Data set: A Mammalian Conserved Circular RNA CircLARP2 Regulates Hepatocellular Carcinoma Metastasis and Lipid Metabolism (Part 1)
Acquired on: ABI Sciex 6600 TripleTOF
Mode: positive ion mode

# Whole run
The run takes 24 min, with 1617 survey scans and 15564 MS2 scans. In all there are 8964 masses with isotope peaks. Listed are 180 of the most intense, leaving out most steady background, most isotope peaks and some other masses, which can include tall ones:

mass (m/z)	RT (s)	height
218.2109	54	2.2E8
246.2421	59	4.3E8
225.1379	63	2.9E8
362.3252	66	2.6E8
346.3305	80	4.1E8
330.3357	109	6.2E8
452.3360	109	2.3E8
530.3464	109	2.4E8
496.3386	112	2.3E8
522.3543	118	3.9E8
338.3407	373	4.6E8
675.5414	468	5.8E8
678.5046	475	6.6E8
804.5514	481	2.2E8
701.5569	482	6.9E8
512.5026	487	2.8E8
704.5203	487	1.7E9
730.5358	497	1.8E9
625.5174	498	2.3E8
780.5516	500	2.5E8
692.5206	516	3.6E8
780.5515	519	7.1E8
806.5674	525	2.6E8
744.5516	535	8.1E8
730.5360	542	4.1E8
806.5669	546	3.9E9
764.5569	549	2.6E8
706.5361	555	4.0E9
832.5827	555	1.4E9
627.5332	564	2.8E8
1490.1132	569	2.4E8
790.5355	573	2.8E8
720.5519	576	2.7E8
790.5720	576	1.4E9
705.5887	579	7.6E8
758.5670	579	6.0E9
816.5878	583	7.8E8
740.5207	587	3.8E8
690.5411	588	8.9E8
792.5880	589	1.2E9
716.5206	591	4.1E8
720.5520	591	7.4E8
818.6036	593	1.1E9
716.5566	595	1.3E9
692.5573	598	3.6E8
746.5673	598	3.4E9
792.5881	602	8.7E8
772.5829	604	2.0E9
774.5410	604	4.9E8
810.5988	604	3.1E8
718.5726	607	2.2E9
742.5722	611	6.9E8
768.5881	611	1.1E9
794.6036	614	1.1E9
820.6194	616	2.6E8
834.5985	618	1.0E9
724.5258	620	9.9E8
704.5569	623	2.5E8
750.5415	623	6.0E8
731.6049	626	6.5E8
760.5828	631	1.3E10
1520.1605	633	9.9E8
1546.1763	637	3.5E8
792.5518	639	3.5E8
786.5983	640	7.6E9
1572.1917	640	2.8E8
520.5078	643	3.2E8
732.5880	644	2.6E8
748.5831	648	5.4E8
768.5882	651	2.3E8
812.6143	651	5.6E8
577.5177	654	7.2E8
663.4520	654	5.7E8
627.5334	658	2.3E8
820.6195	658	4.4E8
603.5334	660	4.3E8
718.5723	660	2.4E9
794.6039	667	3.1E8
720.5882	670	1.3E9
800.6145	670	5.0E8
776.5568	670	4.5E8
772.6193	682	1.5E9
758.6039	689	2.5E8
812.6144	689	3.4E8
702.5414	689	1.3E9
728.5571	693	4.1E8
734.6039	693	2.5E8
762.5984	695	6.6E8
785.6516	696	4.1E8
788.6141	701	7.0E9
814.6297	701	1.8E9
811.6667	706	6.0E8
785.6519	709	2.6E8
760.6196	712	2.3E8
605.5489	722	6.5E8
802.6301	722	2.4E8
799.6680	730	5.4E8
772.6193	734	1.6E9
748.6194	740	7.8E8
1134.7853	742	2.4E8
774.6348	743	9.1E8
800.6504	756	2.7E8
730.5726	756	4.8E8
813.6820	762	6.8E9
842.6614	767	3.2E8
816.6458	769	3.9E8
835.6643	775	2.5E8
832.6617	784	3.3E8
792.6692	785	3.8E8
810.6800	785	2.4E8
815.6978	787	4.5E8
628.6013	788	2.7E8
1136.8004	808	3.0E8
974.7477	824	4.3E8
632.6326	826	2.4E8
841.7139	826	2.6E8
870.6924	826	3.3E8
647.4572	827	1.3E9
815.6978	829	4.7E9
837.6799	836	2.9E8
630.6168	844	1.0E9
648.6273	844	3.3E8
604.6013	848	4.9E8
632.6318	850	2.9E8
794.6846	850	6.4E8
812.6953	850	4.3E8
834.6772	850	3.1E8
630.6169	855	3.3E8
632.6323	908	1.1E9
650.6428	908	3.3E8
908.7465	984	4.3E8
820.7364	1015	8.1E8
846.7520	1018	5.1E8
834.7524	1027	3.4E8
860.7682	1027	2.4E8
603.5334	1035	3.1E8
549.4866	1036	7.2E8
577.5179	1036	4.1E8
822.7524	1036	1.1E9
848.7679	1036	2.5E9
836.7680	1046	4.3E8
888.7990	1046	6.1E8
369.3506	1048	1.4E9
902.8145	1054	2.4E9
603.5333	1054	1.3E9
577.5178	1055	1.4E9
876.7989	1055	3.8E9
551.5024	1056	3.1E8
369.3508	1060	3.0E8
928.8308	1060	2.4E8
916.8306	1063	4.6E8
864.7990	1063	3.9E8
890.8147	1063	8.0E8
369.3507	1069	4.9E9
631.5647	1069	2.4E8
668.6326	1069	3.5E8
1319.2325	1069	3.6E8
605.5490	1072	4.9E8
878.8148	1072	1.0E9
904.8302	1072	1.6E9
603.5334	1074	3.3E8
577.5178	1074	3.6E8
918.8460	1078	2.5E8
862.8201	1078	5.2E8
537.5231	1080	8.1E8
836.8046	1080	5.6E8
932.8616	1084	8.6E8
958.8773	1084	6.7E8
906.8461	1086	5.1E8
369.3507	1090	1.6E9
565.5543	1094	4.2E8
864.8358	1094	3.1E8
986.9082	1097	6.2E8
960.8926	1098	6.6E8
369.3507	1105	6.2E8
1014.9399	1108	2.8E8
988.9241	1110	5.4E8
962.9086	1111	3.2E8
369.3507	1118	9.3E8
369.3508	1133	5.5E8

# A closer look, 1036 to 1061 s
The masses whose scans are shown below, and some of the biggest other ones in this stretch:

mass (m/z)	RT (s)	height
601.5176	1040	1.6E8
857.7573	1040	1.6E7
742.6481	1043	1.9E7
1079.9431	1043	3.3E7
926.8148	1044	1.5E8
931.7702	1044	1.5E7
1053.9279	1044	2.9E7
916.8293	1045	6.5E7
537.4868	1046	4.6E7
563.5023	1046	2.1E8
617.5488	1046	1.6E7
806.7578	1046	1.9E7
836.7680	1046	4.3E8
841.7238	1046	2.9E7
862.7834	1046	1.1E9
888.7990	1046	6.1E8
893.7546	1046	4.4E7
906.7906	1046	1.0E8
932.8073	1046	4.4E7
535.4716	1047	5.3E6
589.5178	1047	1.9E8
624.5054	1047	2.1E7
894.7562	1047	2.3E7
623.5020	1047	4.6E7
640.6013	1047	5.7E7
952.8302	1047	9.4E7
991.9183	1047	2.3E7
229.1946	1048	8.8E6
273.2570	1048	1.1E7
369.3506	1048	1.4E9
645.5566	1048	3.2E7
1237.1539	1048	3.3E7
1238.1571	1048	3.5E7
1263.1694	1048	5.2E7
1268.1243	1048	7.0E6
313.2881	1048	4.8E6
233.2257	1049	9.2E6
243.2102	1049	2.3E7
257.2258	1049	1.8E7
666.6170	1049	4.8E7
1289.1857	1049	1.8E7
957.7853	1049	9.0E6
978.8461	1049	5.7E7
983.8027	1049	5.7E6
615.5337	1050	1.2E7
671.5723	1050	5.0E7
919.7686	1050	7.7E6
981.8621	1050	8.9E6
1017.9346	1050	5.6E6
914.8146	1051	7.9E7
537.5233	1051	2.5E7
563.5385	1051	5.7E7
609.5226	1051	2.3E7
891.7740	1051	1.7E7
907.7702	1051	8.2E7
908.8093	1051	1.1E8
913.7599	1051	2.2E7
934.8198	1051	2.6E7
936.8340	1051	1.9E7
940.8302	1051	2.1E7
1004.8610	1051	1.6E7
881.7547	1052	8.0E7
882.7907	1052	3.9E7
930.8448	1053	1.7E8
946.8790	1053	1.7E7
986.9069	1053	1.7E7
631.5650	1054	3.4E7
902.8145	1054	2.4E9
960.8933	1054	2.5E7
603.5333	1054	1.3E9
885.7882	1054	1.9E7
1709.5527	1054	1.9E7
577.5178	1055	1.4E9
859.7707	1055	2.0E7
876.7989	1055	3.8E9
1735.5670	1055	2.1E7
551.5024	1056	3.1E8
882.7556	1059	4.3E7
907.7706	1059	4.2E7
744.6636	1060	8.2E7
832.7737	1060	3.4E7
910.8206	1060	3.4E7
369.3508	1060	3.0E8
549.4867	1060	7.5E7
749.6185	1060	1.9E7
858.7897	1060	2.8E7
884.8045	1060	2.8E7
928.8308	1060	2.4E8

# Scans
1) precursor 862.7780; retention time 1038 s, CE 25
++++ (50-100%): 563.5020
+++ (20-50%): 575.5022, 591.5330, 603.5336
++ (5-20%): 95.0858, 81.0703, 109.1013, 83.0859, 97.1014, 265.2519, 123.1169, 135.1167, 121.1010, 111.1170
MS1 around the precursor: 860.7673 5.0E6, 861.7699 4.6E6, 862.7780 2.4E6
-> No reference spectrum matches. No formula scored well. Small ions: 109.1013 C8H13+, 97.1014 C7H13+, 95.0858 C7H11+, 83.0859 C6H11+, 81.0703 C6H9+.

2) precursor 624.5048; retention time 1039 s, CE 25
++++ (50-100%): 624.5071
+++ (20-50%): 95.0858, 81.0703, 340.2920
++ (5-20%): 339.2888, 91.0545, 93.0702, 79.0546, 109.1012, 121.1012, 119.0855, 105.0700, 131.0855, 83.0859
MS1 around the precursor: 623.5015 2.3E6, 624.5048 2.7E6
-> Best ion formula, uncertain: C41H67O4+.

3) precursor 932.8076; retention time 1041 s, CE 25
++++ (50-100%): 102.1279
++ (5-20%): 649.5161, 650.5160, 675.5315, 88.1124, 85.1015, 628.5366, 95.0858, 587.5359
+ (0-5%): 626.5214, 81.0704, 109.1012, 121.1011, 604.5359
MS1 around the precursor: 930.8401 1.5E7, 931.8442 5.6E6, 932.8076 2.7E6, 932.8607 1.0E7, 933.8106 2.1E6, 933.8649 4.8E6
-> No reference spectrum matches. No formula scored well. Small ions: 102.1279 C6H16N+, 95.0858 C7H11+, 88.1124 C5H14N+, 85.1015 C6H13+. The spectrum may be mixed.

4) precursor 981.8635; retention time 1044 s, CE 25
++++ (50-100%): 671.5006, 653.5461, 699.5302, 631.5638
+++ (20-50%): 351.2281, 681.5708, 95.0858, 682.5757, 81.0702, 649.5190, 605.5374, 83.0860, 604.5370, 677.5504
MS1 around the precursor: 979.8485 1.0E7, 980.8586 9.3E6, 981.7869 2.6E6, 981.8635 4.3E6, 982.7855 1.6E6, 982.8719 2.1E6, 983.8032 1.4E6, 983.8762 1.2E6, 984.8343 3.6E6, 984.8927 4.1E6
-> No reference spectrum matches. No formula scored well. Small ions: 95.0858 C7H11+, 83.0860 C6H11+, 81.0702 C6H9+.

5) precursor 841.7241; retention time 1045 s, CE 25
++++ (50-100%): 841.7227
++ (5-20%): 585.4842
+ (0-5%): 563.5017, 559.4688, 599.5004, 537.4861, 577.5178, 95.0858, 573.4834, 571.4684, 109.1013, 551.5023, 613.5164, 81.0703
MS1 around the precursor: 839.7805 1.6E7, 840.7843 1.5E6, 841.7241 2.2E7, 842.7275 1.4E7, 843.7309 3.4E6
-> Ion C52H98NaO6+, likely [M+Na]+ of C52H98O6; structure open.

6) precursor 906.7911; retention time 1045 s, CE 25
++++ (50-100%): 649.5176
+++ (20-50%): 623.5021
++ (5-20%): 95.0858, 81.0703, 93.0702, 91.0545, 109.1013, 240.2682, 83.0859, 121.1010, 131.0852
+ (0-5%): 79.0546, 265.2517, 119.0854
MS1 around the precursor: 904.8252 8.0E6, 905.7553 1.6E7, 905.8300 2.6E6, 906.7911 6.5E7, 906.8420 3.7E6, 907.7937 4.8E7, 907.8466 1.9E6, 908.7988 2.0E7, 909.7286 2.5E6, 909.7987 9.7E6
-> Best ion formula, uncertain: C59H104NO5+. This ion alone may not settle the call.

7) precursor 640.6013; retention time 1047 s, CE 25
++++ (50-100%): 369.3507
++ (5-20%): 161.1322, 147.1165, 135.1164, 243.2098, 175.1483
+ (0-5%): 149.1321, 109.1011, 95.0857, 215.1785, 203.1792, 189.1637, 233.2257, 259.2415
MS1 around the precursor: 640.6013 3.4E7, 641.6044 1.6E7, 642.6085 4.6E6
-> Lipid: CE 16:1 (C43H74O2, [M+NH4]+).

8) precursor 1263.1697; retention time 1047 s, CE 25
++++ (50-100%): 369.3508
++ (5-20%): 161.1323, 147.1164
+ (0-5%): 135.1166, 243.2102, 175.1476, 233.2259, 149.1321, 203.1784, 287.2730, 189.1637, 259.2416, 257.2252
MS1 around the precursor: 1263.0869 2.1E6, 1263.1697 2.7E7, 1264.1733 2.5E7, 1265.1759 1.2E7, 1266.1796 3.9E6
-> Comes out with scan 7, and together they fit one molecule, C43H74O2, as [M+NH4]+ there and [2M+NH4]+ here. Likely the lipid CE 16:1 (C43H74O2, [2M+NH4]+). This ion alone may not settle the call.

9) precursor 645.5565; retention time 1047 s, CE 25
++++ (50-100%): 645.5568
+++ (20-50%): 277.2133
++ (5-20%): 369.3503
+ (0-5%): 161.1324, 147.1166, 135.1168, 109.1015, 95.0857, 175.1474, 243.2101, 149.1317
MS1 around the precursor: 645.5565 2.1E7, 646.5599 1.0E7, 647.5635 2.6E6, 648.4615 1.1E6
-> Comes out with scan 7, and the two masses fit one molecule, C43H74O2, as [M+NH4]+ there and [M+Na]+ here. A weak lead: CE 16:1, C43H74O2, [M+Na]+.

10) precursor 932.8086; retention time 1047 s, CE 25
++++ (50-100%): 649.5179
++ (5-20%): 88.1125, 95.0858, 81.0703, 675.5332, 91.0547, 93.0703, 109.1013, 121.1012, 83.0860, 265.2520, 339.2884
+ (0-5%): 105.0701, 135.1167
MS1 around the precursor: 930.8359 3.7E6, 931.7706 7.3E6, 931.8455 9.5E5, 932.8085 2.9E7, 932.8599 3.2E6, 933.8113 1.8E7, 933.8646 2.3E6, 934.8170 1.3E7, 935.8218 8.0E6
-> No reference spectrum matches. No formula scored well. Small ions: 95.0858 C7H11+, 93.0703 C7H9+, 91.0547 C7H7+, 88.1125 C5H14N+, 81.0703 C6H9+.

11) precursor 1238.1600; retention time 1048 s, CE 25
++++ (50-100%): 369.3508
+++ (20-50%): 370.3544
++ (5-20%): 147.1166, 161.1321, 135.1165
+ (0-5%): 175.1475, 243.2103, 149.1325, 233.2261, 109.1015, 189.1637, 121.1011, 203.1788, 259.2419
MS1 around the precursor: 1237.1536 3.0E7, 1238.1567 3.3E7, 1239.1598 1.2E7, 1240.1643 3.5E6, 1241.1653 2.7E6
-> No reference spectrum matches. No formula scored well. Small ions: 161.1321 C12H17+, 147.1166 C11H15+, 135.1165 C10H15+.

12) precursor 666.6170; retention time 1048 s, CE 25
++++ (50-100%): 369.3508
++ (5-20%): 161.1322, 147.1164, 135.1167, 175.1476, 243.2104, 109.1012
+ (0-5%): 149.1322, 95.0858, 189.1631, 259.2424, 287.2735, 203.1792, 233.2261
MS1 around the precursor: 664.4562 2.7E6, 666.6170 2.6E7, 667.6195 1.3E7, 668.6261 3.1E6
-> cholesteryl ester; CE 18:2; C45H76O2; [M+NH4]+.

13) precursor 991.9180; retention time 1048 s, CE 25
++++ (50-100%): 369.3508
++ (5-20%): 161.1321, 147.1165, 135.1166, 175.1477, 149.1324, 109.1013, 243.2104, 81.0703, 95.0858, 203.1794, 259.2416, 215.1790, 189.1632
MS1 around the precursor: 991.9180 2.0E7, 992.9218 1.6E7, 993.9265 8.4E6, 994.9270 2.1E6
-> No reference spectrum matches. No formula scored well. Small ions: 161.1321 C12H17+, 149.1324 C11H17+, 147.1165 C11H15+, 135.1166 C10H15+, 109.1013 C8H13+.

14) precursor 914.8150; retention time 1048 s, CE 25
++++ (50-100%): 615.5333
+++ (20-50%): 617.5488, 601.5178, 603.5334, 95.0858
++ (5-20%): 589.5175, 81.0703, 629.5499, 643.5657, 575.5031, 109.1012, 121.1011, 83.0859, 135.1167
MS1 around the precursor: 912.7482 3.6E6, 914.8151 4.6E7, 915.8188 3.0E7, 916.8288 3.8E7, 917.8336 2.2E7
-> [M+NH4]+ of TG 55:4, C58H104O6 (rule-based lipid annotation).

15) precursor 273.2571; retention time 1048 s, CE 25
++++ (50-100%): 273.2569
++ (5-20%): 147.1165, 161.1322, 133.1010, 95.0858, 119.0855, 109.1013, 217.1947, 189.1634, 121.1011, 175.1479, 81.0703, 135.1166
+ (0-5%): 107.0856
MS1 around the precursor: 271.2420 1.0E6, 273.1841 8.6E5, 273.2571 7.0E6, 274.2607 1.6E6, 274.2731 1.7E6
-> Ion formula C20H33+; adduct and structure open.

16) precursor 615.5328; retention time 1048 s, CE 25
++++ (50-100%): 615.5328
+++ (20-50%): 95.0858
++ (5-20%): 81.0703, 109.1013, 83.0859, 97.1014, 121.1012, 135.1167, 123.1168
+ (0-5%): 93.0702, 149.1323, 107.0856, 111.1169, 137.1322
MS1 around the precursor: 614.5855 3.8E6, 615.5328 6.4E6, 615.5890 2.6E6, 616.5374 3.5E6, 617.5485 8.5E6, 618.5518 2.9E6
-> Comes out with scan 14, which has this ion among its fragments, so it may be a piece broken off in the ion source. Without that clue: Ion C40H71O4+, likely [M+H-H2O]+ of C40H72O5; structure open.

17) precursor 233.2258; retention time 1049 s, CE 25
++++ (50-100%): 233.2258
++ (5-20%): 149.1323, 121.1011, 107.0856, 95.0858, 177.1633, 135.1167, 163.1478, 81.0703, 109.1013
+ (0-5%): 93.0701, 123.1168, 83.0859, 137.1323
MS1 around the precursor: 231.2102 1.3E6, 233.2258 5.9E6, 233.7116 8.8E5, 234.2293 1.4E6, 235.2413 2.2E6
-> Ion formula C17H29+; adduct and structure open.

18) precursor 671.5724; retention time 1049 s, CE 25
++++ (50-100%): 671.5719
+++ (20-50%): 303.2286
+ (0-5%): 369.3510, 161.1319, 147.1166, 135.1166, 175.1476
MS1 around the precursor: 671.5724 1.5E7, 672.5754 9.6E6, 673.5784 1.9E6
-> Elutes with scan 12, and together they fit one molecule, C45H76O2, as [M+NH4]+ there and [M+Na]+ here. A weak lead: CE 18:2, C45H76O2, [M+Na]+.

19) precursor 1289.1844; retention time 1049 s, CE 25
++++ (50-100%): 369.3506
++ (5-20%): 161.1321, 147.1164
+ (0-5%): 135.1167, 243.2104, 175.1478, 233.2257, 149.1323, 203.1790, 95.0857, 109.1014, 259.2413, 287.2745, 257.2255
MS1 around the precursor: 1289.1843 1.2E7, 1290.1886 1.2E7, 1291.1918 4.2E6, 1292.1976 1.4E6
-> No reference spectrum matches. No formula scored well. Small ions: 161.1321 C12H17+, 147.1164 C11H15+.

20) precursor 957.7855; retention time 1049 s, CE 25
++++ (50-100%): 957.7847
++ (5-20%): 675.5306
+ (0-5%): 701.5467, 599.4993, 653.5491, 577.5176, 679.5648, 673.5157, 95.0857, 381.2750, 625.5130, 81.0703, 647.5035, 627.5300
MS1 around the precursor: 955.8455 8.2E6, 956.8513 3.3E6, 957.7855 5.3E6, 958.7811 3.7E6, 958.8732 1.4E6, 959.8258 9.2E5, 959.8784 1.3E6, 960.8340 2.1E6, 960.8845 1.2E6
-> Ion formula C61H106NaO6+; adduct and structure open.

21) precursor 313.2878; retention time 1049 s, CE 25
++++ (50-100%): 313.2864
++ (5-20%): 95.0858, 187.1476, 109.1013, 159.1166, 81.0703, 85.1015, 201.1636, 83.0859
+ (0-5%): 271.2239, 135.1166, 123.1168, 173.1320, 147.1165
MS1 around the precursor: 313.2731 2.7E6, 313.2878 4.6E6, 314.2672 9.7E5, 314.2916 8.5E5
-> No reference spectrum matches. No formula scored well. Small ions: 159.1166 C12H15+, 109.1013 C8H13+, 95.0858 C7H11+, 85.1015 C6H13+, 81.0703 C6H9+.

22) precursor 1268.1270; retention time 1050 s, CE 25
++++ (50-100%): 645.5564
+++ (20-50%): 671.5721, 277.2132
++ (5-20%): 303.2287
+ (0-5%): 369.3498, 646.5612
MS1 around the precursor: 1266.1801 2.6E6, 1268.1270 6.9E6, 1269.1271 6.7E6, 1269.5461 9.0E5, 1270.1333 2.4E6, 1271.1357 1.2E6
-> Appears at about the same time as scan 7, and together they fit one molecule, C43H74O2, as [M+NH4]+ there and [2M+Na]+ here. The ion is then C86H148NaO4+.

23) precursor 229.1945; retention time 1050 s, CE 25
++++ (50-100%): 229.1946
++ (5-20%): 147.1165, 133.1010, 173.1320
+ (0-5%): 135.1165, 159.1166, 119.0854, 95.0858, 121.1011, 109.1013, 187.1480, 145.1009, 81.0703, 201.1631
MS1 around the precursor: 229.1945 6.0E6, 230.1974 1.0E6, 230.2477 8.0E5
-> Ion formula C17H25+; adduct and structure open.

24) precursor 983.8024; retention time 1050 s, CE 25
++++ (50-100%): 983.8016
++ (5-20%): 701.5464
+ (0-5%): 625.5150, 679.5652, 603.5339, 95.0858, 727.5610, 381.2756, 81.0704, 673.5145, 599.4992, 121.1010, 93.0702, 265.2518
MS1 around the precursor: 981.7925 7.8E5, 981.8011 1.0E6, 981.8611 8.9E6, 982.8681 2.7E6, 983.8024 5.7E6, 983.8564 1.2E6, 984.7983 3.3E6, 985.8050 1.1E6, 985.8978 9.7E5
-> Best ion formula, uncertain: C63H108NaO6+.

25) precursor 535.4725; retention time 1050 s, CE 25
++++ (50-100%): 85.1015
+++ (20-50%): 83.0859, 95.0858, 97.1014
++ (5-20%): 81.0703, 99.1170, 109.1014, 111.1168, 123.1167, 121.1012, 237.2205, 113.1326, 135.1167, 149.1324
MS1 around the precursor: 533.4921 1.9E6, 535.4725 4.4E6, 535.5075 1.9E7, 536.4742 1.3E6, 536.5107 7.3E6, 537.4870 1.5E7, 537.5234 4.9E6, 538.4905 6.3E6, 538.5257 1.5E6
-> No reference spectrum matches. Candidate ion formulas, none certain: C34H63O4+, score 0.34; C35H59N4+, score 0.08. Small ions: 97.1014 C7H13+, 95.0858 C7H11+, 85.1015 C6H13+, 83.0859 C6H11+, 81.0703 C6H9+. The spectrum may be mixed.

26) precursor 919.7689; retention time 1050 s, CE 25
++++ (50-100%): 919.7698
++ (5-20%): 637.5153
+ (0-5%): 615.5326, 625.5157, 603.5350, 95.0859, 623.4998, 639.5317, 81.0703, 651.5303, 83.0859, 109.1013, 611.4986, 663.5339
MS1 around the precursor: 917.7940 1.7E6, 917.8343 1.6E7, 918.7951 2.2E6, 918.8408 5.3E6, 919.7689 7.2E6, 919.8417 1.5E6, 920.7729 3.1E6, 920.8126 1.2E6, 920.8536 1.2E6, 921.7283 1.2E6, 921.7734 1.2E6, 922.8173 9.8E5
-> Elutes with scan 14, and together they fit one molecule, C58H104O6, as [M+NH4]+ there and [M+Na]+ here. So this ion is probably C58H104NaO6+.

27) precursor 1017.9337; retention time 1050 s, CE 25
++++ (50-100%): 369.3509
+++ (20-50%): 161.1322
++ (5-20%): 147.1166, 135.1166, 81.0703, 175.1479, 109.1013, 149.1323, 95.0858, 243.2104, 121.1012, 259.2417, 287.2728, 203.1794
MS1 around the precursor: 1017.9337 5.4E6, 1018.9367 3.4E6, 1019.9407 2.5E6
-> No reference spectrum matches. No formula scored well. Small ions: 161.1322 C12H17+, 147.1166 C11H15+, 135.1166 C10H15+, 109.1013 C8H13+, 81.0703 C6H9+.

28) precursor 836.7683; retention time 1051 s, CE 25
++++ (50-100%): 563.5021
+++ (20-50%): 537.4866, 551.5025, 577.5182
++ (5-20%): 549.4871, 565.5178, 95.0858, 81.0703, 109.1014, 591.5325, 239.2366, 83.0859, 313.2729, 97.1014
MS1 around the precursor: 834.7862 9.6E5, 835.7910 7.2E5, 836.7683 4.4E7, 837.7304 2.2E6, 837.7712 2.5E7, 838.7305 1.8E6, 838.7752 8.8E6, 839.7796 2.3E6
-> Comes out with scan 5, and the two masses fit one molecule, C52H98O6, as [M+Na]+ there and [M+NH4]+ here. Level 3: TG 49:1 | C52H98O6 | [M+NH4]+.

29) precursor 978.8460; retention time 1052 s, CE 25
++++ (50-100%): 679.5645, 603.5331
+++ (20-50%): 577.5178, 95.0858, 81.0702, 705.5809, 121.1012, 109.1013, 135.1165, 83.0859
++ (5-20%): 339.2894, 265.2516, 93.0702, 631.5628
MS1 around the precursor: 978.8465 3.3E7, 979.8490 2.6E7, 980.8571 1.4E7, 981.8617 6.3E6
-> Level 3: TG 60:7 | C63H108O6 | [M+NH4]+.

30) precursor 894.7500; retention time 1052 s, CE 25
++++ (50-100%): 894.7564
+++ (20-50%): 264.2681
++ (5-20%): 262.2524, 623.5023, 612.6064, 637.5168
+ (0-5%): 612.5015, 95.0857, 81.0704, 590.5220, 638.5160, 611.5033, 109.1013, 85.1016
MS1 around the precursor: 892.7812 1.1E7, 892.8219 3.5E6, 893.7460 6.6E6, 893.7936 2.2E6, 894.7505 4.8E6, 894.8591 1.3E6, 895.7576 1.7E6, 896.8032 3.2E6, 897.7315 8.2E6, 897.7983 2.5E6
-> Best ion formula, uncertain: C55H101NNaO6+. This ion alone may not settle the call.

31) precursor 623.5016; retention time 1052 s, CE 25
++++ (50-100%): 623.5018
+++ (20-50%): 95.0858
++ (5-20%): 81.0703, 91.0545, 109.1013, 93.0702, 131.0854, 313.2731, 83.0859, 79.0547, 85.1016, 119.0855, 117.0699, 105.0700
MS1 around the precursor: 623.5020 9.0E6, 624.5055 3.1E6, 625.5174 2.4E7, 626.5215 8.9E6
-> Comes out with scan 6, which has this ion among its fragments, so it may be a piece broken off in the ion source. From this scan alone: Ion formula C41H67O4+; adduct and structure open.

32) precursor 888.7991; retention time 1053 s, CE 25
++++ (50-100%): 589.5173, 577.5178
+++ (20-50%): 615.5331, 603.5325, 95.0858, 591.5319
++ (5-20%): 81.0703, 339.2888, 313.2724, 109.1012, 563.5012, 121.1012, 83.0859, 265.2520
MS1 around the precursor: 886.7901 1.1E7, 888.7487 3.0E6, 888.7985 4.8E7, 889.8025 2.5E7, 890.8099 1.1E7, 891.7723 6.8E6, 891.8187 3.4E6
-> Level 3: TG 53:3 | C56H102O6 | [M+NH4]+.

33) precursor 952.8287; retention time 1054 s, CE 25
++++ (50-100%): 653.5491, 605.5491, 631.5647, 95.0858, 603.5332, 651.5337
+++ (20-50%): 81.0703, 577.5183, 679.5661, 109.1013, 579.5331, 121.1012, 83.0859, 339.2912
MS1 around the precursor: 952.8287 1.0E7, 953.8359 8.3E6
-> Ion C61H110NO6+, likely [M+NH4]+ of C61H106O6; structure open.

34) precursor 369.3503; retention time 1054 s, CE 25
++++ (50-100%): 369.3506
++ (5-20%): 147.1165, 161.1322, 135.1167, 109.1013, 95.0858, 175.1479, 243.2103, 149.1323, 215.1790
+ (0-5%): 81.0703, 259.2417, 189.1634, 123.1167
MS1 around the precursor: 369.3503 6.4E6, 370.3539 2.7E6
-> Ion formula C27H45+; adduct and structure open.

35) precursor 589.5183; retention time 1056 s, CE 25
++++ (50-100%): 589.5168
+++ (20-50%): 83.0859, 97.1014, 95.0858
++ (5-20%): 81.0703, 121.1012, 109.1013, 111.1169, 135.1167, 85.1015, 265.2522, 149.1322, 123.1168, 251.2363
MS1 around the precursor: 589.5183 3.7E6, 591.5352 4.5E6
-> Ion formula C38H69O4+; adduct and structure open.

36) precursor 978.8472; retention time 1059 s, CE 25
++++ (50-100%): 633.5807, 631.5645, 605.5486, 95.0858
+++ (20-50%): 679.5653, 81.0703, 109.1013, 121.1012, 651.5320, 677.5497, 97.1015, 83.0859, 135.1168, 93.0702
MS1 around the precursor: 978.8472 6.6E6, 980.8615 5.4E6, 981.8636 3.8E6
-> Best ion formula, uncertain: C63H112NO6+.

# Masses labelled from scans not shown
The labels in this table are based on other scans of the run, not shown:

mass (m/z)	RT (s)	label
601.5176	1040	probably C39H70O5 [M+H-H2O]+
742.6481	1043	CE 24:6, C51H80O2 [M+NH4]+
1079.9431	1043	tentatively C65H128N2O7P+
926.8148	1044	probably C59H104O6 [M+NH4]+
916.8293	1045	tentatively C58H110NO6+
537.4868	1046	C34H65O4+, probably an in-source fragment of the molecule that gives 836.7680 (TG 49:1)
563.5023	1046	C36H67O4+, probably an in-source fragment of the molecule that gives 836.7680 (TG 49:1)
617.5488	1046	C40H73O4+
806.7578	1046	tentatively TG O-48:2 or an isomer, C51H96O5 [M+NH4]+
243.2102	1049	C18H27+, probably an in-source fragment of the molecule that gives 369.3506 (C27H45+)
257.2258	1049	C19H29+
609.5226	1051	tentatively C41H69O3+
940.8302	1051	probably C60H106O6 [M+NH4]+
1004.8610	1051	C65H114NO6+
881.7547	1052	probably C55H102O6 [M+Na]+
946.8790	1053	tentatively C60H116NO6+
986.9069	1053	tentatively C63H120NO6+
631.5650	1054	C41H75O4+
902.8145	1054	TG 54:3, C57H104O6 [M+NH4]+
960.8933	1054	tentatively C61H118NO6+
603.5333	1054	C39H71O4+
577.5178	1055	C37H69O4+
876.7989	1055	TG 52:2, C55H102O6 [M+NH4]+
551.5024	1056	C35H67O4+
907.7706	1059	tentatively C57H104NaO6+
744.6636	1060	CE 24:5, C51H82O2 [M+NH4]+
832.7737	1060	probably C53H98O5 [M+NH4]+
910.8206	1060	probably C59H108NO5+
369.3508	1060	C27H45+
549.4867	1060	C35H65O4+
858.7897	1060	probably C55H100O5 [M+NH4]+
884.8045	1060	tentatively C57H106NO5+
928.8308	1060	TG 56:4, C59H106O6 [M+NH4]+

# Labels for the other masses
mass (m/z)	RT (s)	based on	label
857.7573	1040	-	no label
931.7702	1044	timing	probably [M+Na]+ of the molecule that gives 926.8148 (C59H104O6)
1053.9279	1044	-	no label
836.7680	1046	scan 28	TG 49:1, C52H98O6 [M+NH4]+
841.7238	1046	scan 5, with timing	probably [M+Na]+ of the molecule that gives 836.7680 (TG 49:1)
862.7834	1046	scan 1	no label
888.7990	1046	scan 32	TG 53:3, C56H102O6 [M+NH4]+
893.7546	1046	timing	probably [M+Na]+ of the molecule that gives 888.7990 (TG 53:3)
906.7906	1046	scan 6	tentatively C59H104NO5+
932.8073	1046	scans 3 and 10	no label
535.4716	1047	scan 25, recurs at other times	no label (perhaps background, or a peak's tail)
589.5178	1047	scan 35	C38H69O4+
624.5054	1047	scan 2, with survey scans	probably an isotope peak of 623.5020
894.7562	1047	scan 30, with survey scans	probably an isotope peak of 893.7546, and not the ion that its scan alone suggests
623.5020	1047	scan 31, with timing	C41H67O4+, probably an in-source fragment of the molecule that gives 906.7906 (tentatively C59H104NO5+)
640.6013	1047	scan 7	CE 16:1, C43H74O2 [M+NH4]+
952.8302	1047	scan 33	probably C61H106O6 [M+NH4]+
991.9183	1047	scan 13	no label
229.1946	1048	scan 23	C17H25+
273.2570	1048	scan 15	C20H33+
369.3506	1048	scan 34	C27H45+
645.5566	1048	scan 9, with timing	probably [M+Na]+ of the molecule that gives 640.6013 (CE 16:1)
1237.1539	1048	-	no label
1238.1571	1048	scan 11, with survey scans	probably an isotope peak of 1237.1539
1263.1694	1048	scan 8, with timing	probably [2M+NH4]+ of the molecule that gives 640.6013 (CE 16:1)
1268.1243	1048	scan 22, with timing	probably [2M+Na]+ of the molecule that gives 640.6013 (CE 16:1)
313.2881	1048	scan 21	no label
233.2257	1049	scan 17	C17H29+
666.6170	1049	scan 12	CE 18:2, C45H76O2 [M+NH4]+
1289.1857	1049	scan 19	no label
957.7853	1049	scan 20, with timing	probably [M+Na]+ of the molecule that gives 952.8302 (C61H106O6)
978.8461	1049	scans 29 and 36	TG 60:7, C63H108O6 [M+NH4]+
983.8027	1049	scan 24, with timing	probably [M+Na]+ of the molecule that gives 978.8461 (TG 60:7)
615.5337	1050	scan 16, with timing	C40H71O4+, probably an in-source fragment of the molecule that gives 914.8146 (TG 55:4)
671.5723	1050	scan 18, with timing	probably [M+Na]+ of the molecule that gives 666.6170 (CE 18:2)
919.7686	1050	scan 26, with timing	probably [M+Na]+ of the molecule that gives 914.8146 (TG 55:4)
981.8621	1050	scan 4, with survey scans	probably an isotope peak of 978.8461
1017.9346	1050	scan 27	no label
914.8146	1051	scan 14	TG 55:4, C58H104O6 [M+NH4]+
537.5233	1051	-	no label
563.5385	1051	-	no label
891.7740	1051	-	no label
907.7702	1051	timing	probably [M+Na]+ of the molecule that gives 902.8145 (TG 54:3)
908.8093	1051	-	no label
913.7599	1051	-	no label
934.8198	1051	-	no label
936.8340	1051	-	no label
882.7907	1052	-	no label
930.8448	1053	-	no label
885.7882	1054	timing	probably [M+H]+ of the molecule that gives 902.8145 (TG 54:3)
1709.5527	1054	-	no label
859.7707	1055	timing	probably [M+H]+ of the molecule that gives 876.7989 (TG 52:2)
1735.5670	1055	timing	probably [2M+NH4]+ of the molecule that gives 876.7989 (TG 52:2)
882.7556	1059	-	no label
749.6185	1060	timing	probably [M+Na]+ of the molecule that gives 744.6636 (CE 24:5)

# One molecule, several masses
- At 1044 s, 2 masses probably come from one molecule, C59H104O6: 926.8148 [M+NH4]+ and 931.7702 [M+Na]+.
- At 1046 s, 2 masses probably come from one molecule, TG 53:3 (C56H102O6): 888.7990 [M+NH4]+ and 893.7546 [M+Na]+.
- At 1046 s, 4 masses probably come from one molecule, TG 49:1 (C52H98O6): 836.7680 [M+NH4]+, 841.7238 [M+Na]+, 537.4868 fragment and 563.5023 fragment.
- At 1047 s, 4 masses probably come from one molecule, CE 16:1 (C43H74O2): 640.6013 [M+NH4]+, 645.5566 [M+Na]+, 1268.1243 [2M+Na]+ and 1263.1694 [2M+NH4]+.
- At 1047 s, 2 masses probably come from one molecule, C61H106O6: 952.8302 [M+NH4]+ and 957.7853 [M+Na]+.
- At 1049 s, 2 masses probably come from one molecule, CE 18:2 (C45H76O2): 666.6170 [M+NH4]+ and 671.5723 [M+Na]+.
- At 1049 s, 2 masses probably come from one molecule, TG 60:7 (C63H108O6): 978.8461 [M+NH4]+ and 983.8027 [M+Na]+.
- At 1051 s, 3 masses probably come from one molecule, TG 55:4 (C58H104O6): 914.8146 [M+NH4]+, 919.7686 [M+Na]+ and 615.5337 fragment.
- At 1054 s, 3 masses probably come from one molecule, TG 54:3 (C57H104O6): 902.8145 [M+NH4]+, 885.7882 [M+H]+ and 907.7702 [M+Na]+.
- At 1055 s, 3 masses probably come from one molecule, TG 52:2 (C55H102O6): 876.7989 [M+NH4]+, 859.7707 [M+H]+ and 1735.5670 [2M+NH4]+.
- At 1060 s, 2 masses probably come from one molecule, CE 24:5 (C51H82O2): 744.6636 [M+NH4]+ and 749.6185 [M+Na]+.